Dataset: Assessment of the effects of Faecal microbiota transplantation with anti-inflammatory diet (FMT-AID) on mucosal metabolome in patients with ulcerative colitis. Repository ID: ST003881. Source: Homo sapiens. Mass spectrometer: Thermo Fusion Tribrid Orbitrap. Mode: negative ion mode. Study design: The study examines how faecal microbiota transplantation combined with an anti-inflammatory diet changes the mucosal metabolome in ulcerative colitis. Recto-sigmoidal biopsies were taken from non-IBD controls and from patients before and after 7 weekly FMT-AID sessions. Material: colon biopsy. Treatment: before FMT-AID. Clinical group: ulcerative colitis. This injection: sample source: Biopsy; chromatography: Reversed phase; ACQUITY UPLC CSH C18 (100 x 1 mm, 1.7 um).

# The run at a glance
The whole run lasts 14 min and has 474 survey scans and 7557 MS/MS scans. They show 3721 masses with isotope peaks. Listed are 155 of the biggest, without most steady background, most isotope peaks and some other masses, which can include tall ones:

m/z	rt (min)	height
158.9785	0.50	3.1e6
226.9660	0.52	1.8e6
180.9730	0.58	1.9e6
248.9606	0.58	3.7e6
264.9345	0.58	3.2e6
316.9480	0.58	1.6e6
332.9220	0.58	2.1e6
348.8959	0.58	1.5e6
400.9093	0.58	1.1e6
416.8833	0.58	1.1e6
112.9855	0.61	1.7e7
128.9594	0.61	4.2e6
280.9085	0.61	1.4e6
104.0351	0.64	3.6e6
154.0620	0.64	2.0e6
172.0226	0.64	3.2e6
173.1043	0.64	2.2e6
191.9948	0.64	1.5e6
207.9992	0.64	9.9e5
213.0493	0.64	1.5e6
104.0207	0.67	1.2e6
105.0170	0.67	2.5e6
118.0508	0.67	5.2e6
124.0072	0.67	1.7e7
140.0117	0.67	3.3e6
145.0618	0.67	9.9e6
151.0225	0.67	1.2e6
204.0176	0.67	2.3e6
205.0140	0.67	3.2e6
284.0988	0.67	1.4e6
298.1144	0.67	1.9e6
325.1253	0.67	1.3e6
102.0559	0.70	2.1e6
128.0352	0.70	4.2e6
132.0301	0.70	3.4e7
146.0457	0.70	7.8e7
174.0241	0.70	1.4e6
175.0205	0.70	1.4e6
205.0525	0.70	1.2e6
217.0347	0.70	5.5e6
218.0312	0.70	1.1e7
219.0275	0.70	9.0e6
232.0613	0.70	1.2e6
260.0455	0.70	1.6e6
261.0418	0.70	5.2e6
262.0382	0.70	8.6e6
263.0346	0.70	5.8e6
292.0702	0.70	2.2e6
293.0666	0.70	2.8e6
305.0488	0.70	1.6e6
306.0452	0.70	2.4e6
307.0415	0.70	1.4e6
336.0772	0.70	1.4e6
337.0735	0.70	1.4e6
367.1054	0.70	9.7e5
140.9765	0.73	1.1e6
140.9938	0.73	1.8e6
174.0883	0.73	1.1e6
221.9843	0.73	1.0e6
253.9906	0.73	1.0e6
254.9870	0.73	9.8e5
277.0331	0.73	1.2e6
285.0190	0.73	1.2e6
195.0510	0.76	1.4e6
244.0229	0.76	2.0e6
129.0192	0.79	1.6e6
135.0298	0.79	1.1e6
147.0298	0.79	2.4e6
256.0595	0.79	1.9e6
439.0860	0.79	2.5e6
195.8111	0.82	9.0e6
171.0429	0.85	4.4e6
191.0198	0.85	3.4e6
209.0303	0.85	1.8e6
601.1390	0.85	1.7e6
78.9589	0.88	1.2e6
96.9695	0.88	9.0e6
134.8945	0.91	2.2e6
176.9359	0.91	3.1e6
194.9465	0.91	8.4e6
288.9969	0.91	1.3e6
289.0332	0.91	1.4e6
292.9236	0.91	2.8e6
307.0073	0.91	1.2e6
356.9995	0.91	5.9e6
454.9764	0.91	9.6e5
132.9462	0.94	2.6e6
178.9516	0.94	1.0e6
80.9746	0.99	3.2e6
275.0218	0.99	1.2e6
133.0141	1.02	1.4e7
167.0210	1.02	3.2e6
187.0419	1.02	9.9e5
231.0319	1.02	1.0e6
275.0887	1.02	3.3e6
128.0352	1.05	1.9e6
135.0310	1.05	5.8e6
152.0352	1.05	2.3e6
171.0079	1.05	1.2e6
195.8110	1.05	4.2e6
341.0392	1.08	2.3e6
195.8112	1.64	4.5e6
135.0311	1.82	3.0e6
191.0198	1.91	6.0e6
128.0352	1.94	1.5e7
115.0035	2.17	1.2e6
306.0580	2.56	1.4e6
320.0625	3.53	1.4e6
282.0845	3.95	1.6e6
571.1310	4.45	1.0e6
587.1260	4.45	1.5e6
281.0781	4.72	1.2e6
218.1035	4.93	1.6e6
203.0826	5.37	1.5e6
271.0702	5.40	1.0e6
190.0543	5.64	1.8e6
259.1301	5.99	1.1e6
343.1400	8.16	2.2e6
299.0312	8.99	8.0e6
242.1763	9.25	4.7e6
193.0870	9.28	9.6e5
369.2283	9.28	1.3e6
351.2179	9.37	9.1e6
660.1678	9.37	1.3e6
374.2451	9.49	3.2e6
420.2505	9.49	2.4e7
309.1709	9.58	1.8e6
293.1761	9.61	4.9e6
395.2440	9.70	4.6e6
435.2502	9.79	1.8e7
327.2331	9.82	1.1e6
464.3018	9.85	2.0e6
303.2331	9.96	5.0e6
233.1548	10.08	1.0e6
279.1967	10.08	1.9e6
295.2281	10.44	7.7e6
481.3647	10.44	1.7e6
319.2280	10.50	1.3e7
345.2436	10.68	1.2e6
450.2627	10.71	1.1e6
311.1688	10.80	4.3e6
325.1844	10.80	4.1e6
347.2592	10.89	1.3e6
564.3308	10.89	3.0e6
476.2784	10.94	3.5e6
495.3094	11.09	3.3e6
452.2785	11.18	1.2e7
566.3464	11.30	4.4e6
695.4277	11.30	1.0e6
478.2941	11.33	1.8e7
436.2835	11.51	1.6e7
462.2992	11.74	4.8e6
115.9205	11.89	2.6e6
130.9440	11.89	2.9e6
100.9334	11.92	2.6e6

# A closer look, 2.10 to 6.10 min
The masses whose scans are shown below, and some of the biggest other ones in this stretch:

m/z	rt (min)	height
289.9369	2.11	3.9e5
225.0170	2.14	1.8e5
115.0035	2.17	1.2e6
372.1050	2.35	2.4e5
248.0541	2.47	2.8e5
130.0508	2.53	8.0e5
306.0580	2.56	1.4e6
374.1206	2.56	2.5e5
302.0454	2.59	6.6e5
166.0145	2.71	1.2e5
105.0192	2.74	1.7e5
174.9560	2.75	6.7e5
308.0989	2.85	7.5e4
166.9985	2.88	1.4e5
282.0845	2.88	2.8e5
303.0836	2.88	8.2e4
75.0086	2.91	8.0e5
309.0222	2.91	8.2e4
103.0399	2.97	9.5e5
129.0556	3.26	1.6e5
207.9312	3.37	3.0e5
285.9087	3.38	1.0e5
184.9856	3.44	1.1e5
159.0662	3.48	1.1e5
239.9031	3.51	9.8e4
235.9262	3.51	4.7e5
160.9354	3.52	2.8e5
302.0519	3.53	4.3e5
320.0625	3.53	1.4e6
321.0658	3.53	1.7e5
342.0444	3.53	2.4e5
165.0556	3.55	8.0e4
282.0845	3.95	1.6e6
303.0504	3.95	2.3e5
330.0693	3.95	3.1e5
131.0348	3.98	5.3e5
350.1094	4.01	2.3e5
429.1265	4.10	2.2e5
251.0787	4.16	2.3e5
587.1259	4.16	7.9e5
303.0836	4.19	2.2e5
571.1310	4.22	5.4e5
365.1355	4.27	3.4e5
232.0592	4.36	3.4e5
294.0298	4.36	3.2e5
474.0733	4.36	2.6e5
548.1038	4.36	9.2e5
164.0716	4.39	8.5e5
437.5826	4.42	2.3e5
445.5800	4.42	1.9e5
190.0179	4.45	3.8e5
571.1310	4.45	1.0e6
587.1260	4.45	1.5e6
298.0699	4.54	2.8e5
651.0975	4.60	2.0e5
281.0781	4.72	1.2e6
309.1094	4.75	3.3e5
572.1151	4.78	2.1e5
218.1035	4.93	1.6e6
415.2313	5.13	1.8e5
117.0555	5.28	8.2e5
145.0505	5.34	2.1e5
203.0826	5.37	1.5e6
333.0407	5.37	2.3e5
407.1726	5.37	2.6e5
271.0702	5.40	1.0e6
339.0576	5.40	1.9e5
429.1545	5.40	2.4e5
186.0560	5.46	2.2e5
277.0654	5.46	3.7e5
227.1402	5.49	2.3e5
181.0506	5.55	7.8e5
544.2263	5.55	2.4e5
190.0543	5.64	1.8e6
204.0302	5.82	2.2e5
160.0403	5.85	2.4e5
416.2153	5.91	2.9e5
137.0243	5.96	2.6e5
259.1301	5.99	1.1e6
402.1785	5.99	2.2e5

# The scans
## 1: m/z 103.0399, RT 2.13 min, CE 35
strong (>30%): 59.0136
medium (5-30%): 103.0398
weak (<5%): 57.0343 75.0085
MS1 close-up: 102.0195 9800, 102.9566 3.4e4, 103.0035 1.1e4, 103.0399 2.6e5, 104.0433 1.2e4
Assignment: Composition C4H7O3-; not identified further.
Annotated peaks:
- m/z 57.0343 C3H5O- loss of CH2O2
- m/z 59.0136 C2H3O2- loss of C2H4O
- m/z 103.0398 C4H7O3- (precursor)

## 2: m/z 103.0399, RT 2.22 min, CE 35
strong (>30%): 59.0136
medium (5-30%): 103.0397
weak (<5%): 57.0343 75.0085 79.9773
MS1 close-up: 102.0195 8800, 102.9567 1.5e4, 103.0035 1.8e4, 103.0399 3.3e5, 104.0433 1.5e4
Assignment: Composition C4H7O3-; not identified further.
Annotated peaks:
- m/z 59.0136 C2H3O2- loss of C2H4O
- m/z 103.0397 C4H7O3- (precursor)

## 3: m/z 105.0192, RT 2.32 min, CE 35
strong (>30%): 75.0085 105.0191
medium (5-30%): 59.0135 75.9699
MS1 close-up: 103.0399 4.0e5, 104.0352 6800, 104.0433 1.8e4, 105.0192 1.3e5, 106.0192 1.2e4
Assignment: Composition C3H5O4-; not identified further.
Annotated peaks:
- m/z 59.0135 C2H3O2- loss of CH2O2
- m/z 75.0085 C2H3O3- loss of CH2O
- m/z 105.0191 C3H5O4- (precursor)

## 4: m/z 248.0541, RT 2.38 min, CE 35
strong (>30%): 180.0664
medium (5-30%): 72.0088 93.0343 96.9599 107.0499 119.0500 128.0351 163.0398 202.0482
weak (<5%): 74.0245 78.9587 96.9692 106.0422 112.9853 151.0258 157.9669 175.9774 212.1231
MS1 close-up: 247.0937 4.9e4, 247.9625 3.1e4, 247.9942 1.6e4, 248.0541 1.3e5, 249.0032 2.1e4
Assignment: Composition C10H11NNaO5-; not identified further. Another ion of the same compound would help confirm this.
Annotated peaks:
- m/z 72.0088 C2H2NO2-
- m/z 93.0343 C6H5O-
- m/z 107.0499 C7H7O-
- m/z 119.0500 C8H7O-
- m/z 128.0351 C5H6NO3-
- m/z 163.0398 C9H7O3- loss of CH4NNaO2
- m/z 180.0664 C9H10NO3- loss of CHNaO2
- m/z 202.0482 C9H9NNaO3- loss of CH2O2

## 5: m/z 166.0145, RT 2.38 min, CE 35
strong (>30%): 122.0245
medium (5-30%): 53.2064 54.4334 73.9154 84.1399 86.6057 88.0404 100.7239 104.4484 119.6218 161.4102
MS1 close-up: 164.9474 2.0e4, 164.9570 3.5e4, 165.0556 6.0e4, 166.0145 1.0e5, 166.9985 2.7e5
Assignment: Likely formula C7H5NO4 ([M-H]-, ion C7H4NO4-). Some main peaks are unassigned, so the spectrum may be mixed.

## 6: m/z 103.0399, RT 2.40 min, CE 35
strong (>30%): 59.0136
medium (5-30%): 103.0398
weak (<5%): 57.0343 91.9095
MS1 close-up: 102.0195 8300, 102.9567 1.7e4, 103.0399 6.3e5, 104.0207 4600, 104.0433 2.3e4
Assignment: Composition C4H7O3-; not identified further.
Annotated peaks:
- m/z 59.0136 C2H3O2- loss of C2H4O
- m/z 103.0398 C4H7O3- (precursor)

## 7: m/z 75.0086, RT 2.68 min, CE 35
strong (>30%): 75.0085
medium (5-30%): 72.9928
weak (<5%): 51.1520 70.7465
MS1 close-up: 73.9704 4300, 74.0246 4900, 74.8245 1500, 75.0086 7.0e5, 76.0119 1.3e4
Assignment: Composition C2H3O3-; not identified further. A better scan would help confirm this.

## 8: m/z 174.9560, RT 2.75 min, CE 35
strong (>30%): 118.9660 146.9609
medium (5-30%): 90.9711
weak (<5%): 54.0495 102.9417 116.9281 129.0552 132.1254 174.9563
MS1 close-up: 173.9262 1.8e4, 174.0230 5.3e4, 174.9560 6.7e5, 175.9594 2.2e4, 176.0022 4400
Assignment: Probably not a sample metabolite as such: calcium adduct ion, CaC3H3O6-.

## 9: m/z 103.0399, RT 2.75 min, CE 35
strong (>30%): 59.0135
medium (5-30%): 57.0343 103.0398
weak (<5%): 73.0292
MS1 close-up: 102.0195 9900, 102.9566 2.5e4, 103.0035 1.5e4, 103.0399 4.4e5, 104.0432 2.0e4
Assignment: Composition C4H7O3-; not identified further.
Annotated peaks:
- m/z 57.0343 C3H5O- loss of CH2O2
- m/z 59.0135 C2H3O2- loss of C2H4O
- m/z 73.0292 C3H5O2- loss of CH2O
- m/z 103.0398 C4H7O3- (precursor)

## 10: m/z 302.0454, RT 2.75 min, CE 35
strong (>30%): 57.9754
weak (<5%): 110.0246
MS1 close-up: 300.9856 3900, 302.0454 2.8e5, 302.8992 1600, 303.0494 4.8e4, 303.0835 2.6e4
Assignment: Best ion formula, uncertain: C10H12N3O6S-.
Annotated peaks:
- m/z 57.9754 CNS-
Structure candidates for C10H13N3O6S [M-H]-, most likely first:
- NC(=O)c1cn(C2OC(CO)C(O)C2O)c(=S)[nH]c1=O (in silico), p=0.10
- something else, p=0.90

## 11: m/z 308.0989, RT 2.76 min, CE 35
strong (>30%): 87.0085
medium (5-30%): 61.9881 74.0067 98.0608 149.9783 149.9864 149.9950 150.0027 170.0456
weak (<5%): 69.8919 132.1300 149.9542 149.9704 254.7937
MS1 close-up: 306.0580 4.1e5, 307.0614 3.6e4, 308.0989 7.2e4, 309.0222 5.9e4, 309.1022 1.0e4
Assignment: Composition C11H18NO9-; not identified further. Class: Organooxygen compounds.
Annotated peaks:
- m/z 87.0085 C3H3O3-
- m/z 98.0608 C5H8NO-
- m/z 170.0456 C7H8NO4-

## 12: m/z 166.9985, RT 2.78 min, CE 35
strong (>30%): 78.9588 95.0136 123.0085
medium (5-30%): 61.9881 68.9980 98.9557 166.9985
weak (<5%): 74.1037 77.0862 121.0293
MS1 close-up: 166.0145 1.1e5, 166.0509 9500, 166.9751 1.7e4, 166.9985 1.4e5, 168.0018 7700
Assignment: Composition C7H3O5-; not identified further.
Annotated peaks:
- m/z 68.9980 C3HO2- loss of C4H2O3
- m/z 95.0136 C5H3O2- loss of C2O3
- m/z 166.9985 C7H3O5- (precursor)

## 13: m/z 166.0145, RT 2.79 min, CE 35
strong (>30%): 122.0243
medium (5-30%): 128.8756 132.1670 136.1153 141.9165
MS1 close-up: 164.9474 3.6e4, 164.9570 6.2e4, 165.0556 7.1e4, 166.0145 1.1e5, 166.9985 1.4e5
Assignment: Likely formula C7H5NO4 ([M-H]-, ion C7H4NO4-).
Annotated peaks:
- m/z 122.0243 C6H4NO2- loss of CO2
Structure candidates for C7H5NO4 [M-H]-, most likely first:
- 4-Nitrobenzoic acid, O=C(O)c1ccc([N+](=O)[O-])cc1, p=0.36
- Lutidinic acid, O=C(O)c1ccnc(C(=O)O)c1, p=0.06
- Cinchomeronic acid, O=C(O)c1ccncc1C(=O)O, p=0.05
- something else, p=0.53

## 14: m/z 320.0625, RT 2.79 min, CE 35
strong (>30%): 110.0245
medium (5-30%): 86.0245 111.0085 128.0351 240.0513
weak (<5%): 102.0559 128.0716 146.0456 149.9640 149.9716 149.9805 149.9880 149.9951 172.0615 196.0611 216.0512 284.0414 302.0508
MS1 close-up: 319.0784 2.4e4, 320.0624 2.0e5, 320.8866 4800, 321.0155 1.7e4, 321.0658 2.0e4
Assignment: Likely formula C11H15NO10 ([M-H]-, ion C11H14NO10-). Class: Carboxylic acids and derivatives.
Annotated peaks:
- m/z 86.0245 C3H4NO2-
- m/z 110.0245 C5H4NO2-
- m/z 111.0085 C5H3O3-
- m/z 128.0351 C5H6NO3-
- m/z 240.0513 C10H10NO6- loss of CH4O4
Structure candidates for C11H15NO10 [M-H]-, most likely first:
- O=C(O)CCC(NC(=O)CC(O)(CC(=O)O)C(=O)O)C(=O)O, p=0.47
- O=C(O)CCC(NC(=O)C(O)(CC(=O)O)CC(=O)O)C(=O)O, p=0.30
- something else, p=0.23

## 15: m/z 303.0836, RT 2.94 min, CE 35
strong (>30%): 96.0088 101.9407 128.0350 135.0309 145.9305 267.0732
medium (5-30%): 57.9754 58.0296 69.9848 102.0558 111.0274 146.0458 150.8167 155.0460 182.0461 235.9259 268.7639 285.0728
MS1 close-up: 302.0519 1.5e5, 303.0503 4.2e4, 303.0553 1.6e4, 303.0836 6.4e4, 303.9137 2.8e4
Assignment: Composition C11H15N2O8-; not identified further.

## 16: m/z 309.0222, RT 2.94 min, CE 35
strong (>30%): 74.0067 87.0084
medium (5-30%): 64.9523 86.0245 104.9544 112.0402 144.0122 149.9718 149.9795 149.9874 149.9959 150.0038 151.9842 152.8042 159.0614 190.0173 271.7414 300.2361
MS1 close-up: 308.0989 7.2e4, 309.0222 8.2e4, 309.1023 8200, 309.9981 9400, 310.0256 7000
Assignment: Best ion formula, uncertain: C9H13N2O6S2-.
Annotated peaks:
- m/z 64.9523 HS2-
- m/z 74.0067 C2H4NS-
- m/z 86.0245 C3H4NO2-
- m/z 87.0084 C3H3O3-
- m/z 112.0402 C5H6NO2-
- m/z 144.0122 C5H6NO2S-
- m/z 150.0038 C3H4NO6-
- m/z 151.9842 C3H6NO2S2-
- m/z 190.0173 C6H8NO4S-

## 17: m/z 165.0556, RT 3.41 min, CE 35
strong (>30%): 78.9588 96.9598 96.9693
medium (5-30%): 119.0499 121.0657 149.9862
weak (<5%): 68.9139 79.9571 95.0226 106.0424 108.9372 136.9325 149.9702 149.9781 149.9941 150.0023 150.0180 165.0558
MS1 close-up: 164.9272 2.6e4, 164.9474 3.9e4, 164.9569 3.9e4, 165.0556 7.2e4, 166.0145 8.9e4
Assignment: Composition C9H9O3-; not identified further. Some main peaks are unassigned, so the spectrum may be mixed. The spectrum may be mixed.

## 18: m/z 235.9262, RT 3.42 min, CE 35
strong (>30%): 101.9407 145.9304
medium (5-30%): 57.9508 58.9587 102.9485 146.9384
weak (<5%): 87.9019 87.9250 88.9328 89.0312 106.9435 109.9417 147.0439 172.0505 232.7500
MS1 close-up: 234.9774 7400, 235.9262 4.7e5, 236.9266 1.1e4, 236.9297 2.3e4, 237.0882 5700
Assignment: Likely inorganic or metal-containing ion.

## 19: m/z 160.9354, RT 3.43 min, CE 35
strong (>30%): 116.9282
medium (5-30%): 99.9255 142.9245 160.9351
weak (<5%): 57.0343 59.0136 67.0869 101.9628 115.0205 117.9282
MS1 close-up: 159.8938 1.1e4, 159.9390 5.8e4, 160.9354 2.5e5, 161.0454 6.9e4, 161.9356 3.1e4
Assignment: Likely inorganic or metal-containing ion.

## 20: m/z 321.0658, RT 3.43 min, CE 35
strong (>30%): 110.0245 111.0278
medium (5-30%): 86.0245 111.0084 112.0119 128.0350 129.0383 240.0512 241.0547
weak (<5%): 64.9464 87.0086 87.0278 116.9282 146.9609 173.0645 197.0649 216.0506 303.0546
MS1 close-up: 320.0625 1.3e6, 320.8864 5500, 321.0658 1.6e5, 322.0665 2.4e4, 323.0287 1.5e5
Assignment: Likely formula C11H15NO10 ([M-H]-, ion C11H14NO10-). Class: Carboxylic acids and derivatives. What was isolated is the M+1 isotope of that ion.

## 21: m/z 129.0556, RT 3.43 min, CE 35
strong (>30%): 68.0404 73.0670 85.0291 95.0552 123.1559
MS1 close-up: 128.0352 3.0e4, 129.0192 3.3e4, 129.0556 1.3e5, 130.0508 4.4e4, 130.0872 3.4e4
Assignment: Best ion formula, uncertain: C6H9O3-. Some main peaks are unassigned, so the spectrum may be mixed.

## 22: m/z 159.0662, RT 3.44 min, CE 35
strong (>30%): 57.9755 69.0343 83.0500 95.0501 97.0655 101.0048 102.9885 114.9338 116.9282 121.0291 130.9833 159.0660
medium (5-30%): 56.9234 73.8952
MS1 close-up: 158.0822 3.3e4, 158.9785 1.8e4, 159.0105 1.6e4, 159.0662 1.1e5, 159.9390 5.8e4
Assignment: Best ion formula, uncertain: C7H11O4-. A better scan would help confirm this. Some main peaks are unassigned, so the spectrum may be mixed.

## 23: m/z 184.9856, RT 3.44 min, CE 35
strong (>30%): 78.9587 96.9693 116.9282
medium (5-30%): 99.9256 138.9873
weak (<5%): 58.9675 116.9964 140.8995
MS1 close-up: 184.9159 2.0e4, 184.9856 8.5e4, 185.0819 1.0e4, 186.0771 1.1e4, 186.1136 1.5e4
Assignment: Likely formula C3H7O7P ([M-H]-, ion C3H6O7P-).
Annotated peaks:
- m/z 78.9587 O3P-
- m/z 96.9693 H2O4P- loss of C3H4O3
Structure candidates for C3H7O7P [M-H]-, most likely first:
- 2-phosphoglyceric acid, O=C(O)C(CO)OP(=O)(O)O, p=0.34
- 3-phosphoglyceric acid, O=C(O)C(O)COP(=O)(O)O, p=0.30
- phosphono 2,3-dihydroxypropanoate, O=C(OP(=O)(O)O)C(O)CO, p=0.04
- something else, p=0.32

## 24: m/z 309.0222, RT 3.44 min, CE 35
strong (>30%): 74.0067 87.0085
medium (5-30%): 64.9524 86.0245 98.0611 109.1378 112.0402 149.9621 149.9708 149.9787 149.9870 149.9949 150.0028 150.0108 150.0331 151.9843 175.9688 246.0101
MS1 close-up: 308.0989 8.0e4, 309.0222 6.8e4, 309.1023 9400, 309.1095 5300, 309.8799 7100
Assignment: Best ion formula, uncertain: C9H13N2O6S2-.
Annotated peaks:
- m/z 64.9524 HS2-
- m/z 74.0067 C2H4NS-
- m/z 86.0245 C3H4NO2-
- m/z 87.0085 C3H3O3-
- m/z 98.0611 C5H8NO-
- m/z 112.0402 C5H6NO2-
- m/z 149.9870 C3H4NO4S-
- m/z 151.9843 C3H6NO2S2-
- m/z 175.9688 CH6NO5S2-

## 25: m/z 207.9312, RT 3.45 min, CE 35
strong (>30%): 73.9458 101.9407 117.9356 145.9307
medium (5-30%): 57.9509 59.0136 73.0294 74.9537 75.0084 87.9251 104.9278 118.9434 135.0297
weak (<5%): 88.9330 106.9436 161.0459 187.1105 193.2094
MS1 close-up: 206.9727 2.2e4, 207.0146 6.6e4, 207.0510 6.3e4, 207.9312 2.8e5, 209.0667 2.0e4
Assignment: Likely inorganic or metal-containing ion.

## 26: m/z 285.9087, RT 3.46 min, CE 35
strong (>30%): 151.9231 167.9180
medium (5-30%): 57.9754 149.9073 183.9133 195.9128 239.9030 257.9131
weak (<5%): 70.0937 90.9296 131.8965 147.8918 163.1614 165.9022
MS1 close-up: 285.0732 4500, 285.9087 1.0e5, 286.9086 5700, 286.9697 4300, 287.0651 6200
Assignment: Likely inorganic or metal-containing ion.

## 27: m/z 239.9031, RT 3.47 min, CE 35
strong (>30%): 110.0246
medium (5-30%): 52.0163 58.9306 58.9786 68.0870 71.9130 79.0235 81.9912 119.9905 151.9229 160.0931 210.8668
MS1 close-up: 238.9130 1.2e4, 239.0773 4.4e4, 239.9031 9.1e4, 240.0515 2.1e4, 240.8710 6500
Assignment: Likely inorganic or metal-containing ion. A better scan would help confirm this.

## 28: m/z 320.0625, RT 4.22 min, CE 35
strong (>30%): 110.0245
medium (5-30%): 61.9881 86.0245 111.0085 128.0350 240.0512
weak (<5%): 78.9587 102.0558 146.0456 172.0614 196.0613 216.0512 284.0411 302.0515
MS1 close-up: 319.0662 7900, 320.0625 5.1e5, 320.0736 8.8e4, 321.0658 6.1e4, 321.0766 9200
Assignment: Composition C11H14NO10-; not identified further. Class: Carboxylic acids and derivatives.
Annotated peaks:
- m/z 86.0245 C3H4NO2-
- m/z 110.0245 C5H4NO2-
- m/z 111.0085 C5H3O3-
- m/z 128.0350 C5H6NO3-
- m/z 240.0512 C10H10NO6- loss of CH4O4

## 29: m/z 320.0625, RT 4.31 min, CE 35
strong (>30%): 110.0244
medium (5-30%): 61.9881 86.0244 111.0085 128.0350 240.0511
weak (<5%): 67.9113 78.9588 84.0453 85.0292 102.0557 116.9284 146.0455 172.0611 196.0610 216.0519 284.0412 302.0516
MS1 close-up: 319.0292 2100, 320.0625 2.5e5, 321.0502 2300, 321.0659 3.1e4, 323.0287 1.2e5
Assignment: Likely formula C11H15NO10 ([M-H]-, ion C11H14NO10-). Class: Carboxylic acids and derivatives.
Annotated peaks:
- m/z 86.0244 C3H4NO2-
- m/z 110.0244 C5H4NO2-
- m/z 111.0085 C5H3O3-
- m/z 128.0350 C5H6NO3-
- m/z 240.0511 C10H10NO6- loss of CH4O4
Structure candidates for C11H15NO10 [M-H]-, most likely first:
- O=C(O)CCC(NC(=O)CC(O)(CC(=O)O)C(=O)O)C(=O)O, p=0.47
- O=C(O)CCC(NC(=O)C(O)(CC(=O)O)CC(=O)O)C(=O)O, p=0.30
- something else, p=0.23

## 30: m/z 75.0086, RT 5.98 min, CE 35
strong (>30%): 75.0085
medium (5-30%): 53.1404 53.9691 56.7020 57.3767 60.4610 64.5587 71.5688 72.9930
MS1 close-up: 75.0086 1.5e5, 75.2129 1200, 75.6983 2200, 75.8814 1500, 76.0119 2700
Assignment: Composition C2H3O3-; not identified further. A better scan would help confirm this.

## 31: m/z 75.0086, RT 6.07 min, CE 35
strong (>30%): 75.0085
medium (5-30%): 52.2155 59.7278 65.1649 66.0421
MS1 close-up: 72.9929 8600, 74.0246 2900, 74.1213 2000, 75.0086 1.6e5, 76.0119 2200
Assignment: Composition C2H3O3-; not identified further. A better scan would help confirm this.

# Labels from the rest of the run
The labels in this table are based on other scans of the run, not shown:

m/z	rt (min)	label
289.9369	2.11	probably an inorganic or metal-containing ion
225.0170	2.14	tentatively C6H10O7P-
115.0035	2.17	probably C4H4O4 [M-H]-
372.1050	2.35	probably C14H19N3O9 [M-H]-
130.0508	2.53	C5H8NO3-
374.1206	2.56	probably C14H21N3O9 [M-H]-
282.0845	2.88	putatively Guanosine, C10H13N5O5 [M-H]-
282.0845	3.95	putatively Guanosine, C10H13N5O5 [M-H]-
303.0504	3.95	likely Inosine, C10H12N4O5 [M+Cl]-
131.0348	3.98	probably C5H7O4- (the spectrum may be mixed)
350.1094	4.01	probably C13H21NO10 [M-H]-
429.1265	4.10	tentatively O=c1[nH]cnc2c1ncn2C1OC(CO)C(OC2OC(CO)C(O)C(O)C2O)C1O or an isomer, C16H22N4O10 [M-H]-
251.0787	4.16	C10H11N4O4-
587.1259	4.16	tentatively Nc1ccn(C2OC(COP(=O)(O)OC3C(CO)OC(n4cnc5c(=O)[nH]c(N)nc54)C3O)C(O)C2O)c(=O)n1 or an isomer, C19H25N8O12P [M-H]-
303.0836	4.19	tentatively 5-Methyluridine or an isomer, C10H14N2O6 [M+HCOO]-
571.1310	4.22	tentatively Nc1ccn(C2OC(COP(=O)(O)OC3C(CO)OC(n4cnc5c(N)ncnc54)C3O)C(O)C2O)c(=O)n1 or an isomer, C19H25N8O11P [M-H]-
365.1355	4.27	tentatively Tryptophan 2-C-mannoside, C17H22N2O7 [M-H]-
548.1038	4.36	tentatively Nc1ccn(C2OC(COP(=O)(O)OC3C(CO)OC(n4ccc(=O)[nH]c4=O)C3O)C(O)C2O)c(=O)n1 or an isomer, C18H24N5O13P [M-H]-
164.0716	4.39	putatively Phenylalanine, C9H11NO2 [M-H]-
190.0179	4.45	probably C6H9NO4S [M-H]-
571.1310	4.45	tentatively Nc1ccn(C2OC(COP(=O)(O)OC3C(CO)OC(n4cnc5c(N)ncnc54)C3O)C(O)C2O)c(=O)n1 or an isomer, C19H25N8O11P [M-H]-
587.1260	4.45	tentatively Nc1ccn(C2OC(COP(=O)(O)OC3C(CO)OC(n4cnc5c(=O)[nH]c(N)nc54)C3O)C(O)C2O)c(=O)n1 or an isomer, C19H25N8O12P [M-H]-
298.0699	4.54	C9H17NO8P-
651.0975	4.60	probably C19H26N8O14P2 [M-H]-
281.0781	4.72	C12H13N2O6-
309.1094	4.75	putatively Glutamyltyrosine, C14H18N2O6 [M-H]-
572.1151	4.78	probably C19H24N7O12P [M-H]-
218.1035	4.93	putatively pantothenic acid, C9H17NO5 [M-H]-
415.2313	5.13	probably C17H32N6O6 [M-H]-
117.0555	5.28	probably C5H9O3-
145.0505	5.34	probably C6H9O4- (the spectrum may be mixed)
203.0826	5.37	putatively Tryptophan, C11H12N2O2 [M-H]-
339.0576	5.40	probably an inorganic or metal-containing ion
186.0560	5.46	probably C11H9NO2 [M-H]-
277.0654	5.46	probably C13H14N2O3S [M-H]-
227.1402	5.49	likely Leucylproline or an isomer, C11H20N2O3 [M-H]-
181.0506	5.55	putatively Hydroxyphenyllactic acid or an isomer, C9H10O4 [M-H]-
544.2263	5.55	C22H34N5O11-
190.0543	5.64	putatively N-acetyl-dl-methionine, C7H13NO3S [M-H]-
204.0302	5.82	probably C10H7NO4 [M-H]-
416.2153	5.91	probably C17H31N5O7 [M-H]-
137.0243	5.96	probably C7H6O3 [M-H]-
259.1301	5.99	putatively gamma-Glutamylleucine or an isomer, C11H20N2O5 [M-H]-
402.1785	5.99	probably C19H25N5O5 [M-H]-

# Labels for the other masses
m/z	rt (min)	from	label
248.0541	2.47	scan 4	probably C10H11NNaO5-
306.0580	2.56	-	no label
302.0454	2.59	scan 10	tentatively C10H12N3O6S-
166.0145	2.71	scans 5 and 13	probably C7H5NO4 [M-H]- (the spectrum may be mixed)
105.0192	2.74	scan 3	C3H5O4-
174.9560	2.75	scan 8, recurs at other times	probably a calcium adduct ion (perhaps background, or a peak's tail)
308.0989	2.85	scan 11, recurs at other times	C11H18NO9- (perhaps background, or a peak's tail)
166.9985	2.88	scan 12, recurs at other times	C7H3O5- (perhaps background, or a peak's tail)
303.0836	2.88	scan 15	probably C11H15N2O8-
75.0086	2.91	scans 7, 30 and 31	probably C2H3O3-
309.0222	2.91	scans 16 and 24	tentatively C9H13N2O6S2-
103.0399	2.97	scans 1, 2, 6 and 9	C4H7O3-
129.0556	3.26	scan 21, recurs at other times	tentatively C6H9O3- (the spectrum may be mixed) (perhaps background, or a peak's tail)
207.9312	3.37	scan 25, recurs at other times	probably an inorganic or metal-containing ion (perhaps background, or a peak's tail)
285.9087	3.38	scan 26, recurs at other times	probably an inorganic or metal-containing ion (perhaps background, or a peak's tail)
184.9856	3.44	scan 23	probably C3H7O7P [M-H]-
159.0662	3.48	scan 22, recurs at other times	tentatively C7H11O4- (the spectrum may be mixed) (perhaps background, or a peak's tail)
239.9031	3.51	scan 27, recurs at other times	probably an inorganic or metal-containing ion (perhaps background, or a peak's tail)
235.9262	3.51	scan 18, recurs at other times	probably an inorganic or metal-containing ion (perhaps background, or a peak's tail)
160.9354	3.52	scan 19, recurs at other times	probably an inorganic or metal-containing ion (perhaps background, or a peak's tail)
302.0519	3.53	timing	probably [M-H-H2O]- of the molecule that gives 320.0625 (C11H15NO10)
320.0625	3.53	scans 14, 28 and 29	probably C11H15NO10 [M-H]-
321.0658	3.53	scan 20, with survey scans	probably an isotope peak of 320.0625
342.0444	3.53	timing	probably [M+Na-2H]- of the molecule that gives 320.0625 (C11H15NO10)
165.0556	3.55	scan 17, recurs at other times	probably C9H9O3- (the spectrum may be mixed) (perhaps background, or a peak's tail)
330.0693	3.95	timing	probably [M+NO3]- of the molecule that gives 303.0504 (likely Inosine)
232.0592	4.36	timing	probably [M-H+HCOONa]- of the molecule that gives 164.0716 (putatively Phenylalanine)
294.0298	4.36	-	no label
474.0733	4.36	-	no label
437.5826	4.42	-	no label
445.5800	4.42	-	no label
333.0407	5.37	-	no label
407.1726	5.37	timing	probably [2M-H]- of the molecule that gives 203.0826 (putatively Tryptophan)
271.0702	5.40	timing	probably [M-H+HCOONa]- of the molecule that gives 203.0826 (putatively Tryptophan)
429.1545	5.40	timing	probably [2M+Na-2H]- of the molecule that gives 203.0826 (putatively Tryptophan)
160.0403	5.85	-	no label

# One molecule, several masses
- At 3.53 min, 3 masses probably come from one molecule, C11H15NO10: 320.0625 [M-H]-, 342.0444 [M+Na-2H]- and 302.0519 [M-H-H2O]-.
- At 3.95 min, 2 masses probably come from one molecule, likely Inosine (C10H12N4O5): 303.0504 [M+Cl]- and 330.0693 [M+NO3]-.
- At 4.39 min, 2 masses probably come from one molecule, putatively Phenylalanine (C9H11NO2): 164.0716 [M-H]- and 232.0592 [M-H+HCOONa]-.
- At 5.37 min, 4 masses probably come from one molecule, putatively Tryptophan (C11H12N2O2): 203.0826 [M-H]-, 271.0702 [M-H+HCOONa]-, 407.1726 [2M-H]- and 429.1545 [2M+Na-2H]-.